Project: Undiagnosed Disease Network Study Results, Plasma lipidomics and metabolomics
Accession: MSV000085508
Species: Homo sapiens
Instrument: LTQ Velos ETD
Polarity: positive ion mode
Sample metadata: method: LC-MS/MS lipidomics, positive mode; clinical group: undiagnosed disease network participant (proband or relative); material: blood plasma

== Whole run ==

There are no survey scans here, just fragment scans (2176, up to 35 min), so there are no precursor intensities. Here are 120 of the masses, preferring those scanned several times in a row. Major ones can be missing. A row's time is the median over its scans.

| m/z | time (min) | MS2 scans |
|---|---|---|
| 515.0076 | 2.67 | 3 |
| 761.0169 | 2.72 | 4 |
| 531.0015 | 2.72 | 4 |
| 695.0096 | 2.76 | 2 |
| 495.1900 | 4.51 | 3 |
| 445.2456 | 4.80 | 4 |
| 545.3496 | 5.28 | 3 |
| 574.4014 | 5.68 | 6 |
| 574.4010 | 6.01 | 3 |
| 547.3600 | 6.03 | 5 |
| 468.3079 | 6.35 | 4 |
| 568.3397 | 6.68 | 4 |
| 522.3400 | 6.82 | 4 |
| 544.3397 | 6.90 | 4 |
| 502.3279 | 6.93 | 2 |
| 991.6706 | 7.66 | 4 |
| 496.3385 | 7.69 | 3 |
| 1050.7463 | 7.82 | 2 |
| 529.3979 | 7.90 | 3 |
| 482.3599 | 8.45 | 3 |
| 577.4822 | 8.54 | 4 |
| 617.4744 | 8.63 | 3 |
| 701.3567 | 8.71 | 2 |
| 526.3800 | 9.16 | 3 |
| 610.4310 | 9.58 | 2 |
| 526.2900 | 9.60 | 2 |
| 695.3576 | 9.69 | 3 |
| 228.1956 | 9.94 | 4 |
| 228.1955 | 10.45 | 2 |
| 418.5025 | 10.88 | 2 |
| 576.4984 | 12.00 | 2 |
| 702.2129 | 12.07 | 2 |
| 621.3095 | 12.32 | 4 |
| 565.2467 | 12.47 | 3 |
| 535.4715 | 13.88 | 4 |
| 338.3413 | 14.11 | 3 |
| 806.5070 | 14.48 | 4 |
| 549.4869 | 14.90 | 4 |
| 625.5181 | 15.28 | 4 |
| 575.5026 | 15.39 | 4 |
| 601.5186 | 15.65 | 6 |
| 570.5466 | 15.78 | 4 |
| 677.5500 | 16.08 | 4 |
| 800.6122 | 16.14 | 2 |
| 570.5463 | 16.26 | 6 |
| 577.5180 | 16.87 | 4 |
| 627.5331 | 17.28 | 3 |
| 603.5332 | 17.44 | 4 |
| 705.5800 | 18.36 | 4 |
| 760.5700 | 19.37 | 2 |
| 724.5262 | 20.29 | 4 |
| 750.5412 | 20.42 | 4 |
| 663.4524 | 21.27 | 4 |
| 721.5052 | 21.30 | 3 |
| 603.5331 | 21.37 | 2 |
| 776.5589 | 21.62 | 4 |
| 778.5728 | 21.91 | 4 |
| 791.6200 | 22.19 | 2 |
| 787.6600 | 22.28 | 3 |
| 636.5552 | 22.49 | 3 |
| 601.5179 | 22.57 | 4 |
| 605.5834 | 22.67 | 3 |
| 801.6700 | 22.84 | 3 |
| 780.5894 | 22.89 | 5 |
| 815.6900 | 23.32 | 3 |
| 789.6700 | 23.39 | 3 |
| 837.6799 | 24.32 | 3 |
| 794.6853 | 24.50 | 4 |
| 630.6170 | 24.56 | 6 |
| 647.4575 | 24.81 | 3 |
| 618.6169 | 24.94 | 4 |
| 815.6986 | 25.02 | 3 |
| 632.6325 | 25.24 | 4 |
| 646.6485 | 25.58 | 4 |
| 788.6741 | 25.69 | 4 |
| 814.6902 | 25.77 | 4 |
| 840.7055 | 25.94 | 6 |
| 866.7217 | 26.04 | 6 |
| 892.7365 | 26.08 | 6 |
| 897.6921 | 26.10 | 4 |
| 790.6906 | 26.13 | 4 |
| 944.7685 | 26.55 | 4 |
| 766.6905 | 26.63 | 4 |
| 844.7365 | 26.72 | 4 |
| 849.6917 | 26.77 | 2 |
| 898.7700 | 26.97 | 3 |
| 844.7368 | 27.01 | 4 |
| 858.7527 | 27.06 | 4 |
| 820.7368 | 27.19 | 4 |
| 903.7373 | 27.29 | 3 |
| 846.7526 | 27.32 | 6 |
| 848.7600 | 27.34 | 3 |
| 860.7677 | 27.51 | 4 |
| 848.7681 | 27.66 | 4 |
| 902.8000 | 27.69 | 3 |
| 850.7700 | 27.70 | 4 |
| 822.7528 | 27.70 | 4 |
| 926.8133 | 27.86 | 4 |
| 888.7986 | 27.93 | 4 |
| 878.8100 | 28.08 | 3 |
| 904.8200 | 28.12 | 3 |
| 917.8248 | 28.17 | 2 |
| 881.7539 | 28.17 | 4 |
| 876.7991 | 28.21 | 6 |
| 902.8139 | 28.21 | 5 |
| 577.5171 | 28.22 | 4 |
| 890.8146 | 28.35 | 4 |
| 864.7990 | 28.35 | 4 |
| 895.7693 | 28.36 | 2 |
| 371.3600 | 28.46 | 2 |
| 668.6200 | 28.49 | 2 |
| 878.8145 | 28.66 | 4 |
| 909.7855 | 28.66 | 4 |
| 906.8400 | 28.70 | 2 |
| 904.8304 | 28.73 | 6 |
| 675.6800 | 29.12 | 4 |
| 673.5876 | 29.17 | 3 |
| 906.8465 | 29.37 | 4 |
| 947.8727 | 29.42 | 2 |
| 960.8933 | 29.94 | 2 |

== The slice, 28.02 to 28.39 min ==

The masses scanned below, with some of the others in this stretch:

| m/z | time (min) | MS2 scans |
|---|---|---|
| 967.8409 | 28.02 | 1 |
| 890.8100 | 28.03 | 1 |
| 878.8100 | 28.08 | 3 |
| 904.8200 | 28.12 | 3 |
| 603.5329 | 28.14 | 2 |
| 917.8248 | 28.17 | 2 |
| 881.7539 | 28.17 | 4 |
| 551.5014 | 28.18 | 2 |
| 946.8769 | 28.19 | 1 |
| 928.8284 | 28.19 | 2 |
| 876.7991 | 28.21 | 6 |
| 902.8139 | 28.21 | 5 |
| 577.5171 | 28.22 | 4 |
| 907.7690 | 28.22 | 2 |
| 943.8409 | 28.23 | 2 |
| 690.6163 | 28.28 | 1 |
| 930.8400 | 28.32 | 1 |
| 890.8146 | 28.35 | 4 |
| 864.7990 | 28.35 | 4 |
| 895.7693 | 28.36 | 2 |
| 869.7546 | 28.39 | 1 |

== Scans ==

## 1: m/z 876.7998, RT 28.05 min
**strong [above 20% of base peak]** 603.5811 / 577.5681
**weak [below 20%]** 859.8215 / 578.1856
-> Ion formula C55H106NO6+; adduct and structure open. This scan alone may not settle the call.

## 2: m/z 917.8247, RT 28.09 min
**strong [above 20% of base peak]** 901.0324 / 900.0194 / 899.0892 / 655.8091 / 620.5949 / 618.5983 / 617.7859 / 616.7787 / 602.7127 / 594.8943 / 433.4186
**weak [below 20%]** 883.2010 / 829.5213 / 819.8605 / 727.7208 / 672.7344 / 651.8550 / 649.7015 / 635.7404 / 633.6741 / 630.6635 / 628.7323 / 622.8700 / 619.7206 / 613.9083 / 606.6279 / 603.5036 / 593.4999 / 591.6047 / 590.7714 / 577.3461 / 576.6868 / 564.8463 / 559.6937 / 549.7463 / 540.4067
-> Tentative composition C57H109N2O6+. This scan alone may not settle the call.

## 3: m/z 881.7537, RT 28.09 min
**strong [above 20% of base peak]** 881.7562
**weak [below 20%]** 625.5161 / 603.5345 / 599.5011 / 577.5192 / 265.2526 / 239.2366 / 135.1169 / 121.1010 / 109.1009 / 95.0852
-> Likely formula C55H102O6 ([M+Na]+, ion C55H102NaO6+). (p = 0.98). Class: Glycerolipids.
Assigned peaks:
- 95.0852 = C7H11+
- 109.1009 = C8H13+
- 265.2526 = C18H33O+
- 577.5192 = C37H69O4+
- 603.5345 = C39H71O4+
- 625.5161 = C39H70NaO4+
- 881.7562 = precursor

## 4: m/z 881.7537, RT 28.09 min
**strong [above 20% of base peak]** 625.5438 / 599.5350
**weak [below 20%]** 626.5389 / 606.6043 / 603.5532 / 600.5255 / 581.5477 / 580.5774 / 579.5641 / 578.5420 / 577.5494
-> Likely formula C55H102O6 ([M+Na]+, ion C55H102NaO6+). (p = 0.91). Class: Glycerolipids. This scan alone may not settle the call.
Assigned peaks:
- 599.5350 = C38H72NaO3+
- 603.5532 = C36H75O6+

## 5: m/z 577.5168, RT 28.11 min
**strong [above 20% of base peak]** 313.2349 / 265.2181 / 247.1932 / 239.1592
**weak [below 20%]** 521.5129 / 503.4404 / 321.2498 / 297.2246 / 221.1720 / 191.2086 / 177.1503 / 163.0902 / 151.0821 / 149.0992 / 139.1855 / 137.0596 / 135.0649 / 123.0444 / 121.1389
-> Tentative composition C37H69O4+. This scan alone may not settle the call.

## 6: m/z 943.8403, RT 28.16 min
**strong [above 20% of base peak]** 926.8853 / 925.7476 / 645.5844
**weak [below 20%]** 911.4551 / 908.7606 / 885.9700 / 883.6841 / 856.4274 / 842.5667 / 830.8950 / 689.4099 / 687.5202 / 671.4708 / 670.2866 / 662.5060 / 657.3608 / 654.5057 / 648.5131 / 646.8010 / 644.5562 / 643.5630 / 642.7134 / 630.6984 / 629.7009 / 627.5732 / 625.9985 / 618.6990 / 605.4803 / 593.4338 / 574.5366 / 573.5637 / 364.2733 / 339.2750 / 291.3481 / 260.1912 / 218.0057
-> Tentative composition C59H111N2O6+. This ion alone may not settle the call. Much of the strong signal is not assigned to this ion.

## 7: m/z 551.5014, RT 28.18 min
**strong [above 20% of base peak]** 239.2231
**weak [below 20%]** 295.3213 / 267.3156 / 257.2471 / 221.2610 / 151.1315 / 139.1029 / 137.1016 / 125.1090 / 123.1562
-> Ion formula C35H67O4+; adduct and structure open. This scan alone may not settle the call.

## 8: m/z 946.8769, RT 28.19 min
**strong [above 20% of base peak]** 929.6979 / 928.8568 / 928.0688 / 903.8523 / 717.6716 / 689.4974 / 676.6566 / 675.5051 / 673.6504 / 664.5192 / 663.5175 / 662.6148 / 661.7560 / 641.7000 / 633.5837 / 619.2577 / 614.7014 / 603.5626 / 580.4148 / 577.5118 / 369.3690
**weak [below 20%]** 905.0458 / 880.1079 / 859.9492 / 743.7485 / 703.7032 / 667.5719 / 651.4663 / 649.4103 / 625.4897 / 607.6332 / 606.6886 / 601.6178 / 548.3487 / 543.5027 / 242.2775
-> Tentative composition C60H116NO6+.

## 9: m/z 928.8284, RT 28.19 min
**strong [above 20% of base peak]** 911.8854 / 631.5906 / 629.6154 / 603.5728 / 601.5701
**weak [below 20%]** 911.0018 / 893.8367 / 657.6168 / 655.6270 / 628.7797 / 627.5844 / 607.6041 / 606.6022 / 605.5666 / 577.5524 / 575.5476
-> Tentative composition C59H110NO6+. This scan alone may not settle the call.

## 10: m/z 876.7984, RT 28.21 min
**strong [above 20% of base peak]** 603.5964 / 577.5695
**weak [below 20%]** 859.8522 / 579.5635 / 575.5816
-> Elutes with scan 3, and together they fit one molecule, C55H102O6, as [M+Na]+ there and [M+NH4]+ here. So this ion is probably C55H106NO6+.

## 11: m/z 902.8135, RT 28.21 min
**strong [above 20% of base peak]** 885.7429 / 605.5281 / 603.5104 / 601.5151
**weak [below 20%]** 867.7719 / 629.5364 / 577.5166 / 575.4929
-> Tentative composition C57H108NO6+. Much of the strong signal is not assigned to this ion.

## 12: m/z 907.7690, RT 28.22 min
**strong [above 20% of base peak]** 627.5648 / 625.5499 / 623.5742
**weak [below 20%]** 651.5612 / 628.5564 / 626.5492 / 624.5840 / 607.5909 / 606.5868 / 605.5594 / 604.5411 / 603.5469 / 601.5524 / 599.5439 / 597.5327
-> Likely formula C57H104O6 ([M+Na]+, ion C57H104NaO6+). (p = 0.91). Class: Glycerolipids. This scan alone may not settle the call.
Assigned peaks:
- 603.5469 = C41H72NaO+
- 625.5499 = C40H74NaO3+

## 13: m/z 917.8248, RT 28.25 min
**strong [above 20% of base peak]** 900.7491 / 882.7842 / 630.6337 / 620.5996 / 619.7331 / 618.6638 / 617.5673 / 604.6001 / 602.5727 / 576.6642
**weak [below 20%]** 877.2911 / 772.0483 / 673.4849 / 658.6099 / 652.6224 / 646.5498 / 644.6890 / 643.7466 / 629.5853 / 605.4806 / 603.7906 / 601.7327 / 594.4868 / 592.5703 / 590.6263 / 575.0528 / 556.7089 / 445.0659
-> Tentative composition C57H109N2O6+. This ion alone may not settle the call.

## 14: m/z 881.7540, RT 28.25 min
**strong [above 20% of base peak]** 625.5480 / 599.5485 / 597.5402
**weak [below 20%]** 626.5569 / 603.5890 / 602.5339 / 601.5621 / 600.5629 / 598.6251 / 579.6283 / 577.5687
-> Ion formula C55H102NaO6+; adduct and structure open. This scan alone may not settle the call.

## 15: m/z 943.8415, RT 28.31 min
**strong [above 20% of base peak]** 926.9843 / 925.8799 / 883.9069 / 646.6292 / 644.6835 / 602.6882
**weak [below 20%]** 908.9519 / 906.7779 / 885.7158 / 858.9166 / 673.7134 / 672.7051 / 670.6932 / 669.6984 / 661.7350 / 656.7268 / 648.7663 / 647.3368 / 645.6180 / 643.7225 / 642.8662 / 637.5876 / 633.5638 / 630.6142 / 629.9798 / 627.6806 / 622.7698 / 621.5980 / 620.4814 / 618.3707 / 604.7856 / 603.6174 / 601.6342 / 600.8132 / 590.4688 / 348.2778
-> Tentative composition C59H111N2O6+. This ion alone may not settle the call.

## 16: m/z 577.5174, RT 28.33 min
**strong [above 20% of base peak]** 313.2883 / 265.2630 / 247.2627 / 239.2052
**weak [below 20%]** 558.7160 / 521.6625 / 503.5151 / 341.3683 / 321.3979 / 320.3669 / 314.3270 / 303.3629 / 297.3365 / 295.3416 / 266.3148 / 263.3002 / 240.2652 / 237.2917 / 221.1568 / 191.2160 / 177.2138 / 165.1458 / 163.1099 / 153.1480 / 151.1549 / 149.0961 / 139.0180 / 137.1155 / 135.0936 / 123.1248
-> Ion formula C37H69O4+; adduct and structure open. This scan alone may not settle the call.

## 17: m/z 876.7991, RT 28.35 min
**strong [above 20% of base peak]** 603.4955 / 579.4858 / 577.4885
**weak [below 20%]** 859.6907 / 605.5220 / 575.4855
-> This mass peaks at the same time as that of scan 3, and the two masses fit one molecule, C55H102O6, as [M+Na]+ there and [M+NH4]+ here. The ion is then C55H106NO6+.

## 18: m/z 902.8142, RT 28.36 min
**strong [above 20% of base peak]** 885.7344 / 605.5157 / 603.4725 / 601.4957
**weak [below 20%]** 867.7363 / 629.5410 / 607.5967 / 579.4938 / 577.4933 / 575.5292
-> Comes out with scan 12, and the two masses fit one molecule, C57H104O6, as [M+Na]+ there and [M+NH4]+ here. So this ion is probably C57H108NO6+.

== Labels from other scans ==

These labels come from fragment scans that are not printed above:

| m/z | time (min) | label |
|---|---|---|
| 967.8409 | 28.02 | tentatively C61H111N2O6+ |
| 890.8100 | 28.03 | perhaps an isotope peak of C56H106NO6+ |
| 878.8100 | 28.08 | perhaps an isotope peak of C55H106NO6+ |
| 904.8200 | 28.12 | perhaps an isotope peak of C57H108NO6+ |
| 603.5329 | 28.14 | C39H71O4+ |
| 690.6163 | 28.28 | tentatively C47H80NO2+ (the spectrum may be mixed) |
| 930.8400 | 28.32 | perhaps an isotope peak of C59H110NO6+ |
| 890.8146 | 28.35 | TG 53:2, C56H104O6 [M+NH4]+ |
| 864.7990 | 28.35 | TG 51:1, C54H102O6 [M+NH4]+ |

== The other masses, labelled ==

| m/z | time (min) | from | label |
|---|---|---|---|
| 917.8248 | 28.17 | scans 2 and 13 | tentatively C57H109N2O6+ |
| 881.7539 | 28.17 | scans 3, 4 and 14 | probably C55H102O6 [M+Na]+ |
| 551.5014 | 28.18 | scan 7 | probably C35H67O4+ |
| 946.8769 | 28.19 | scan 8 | tentatively C60H116NO6+ |
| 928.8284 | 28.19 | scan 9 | tentatively C59H110NO6+ |
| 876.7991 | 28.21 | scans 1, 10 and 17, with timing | probably [M+NH4]+ of the molecule that gives 881.7539 (C55H102O6) |
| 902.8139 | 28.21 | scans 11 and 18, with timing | probably [M+NH4]+ of the molecule that gives 907.7690 (C57H104O6) |
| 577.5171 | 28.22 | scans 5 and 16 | tentatively C37H69O4+ |
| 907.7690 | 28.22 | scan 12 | probably C57H104O6 [M+Na]+ |
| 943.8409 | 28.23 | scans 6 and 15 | tentatively C59H111N2O6+ (the spectrum may be mixed) |
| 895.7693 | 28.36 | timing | probably [M+Na]+ of the molecule that gives 890.8146 (TG 53:2) |
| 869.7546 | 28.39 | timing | probably [M+Na]+ of the molecule that gives 864.7990 (TG 51:1) |

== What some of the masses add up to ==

- At 28.17 min, 2 masses probably come from one molecule, C55H102O6: 881.7539 [M+Na]+ and 876.7991 [M+NH4]+.
- At 28.22 min, 2 masses probably come from one molecule, C57H104O6: 907.7690 [M+Na]+ and 902.8139 [M+NH4]+.
- At 28.35 min, 2 masses probably come from one molecule, TG 53:2 (C56H104O6): 890.8146 [M+NH4]+ and 895.7693 [M+Na]+.
- At 28.35 min, 2 masses probably come from one molecule, TG 51:1 (C54H102O6): 864.7990 [M+NH4]+ and 869.7546 [M+Na]+.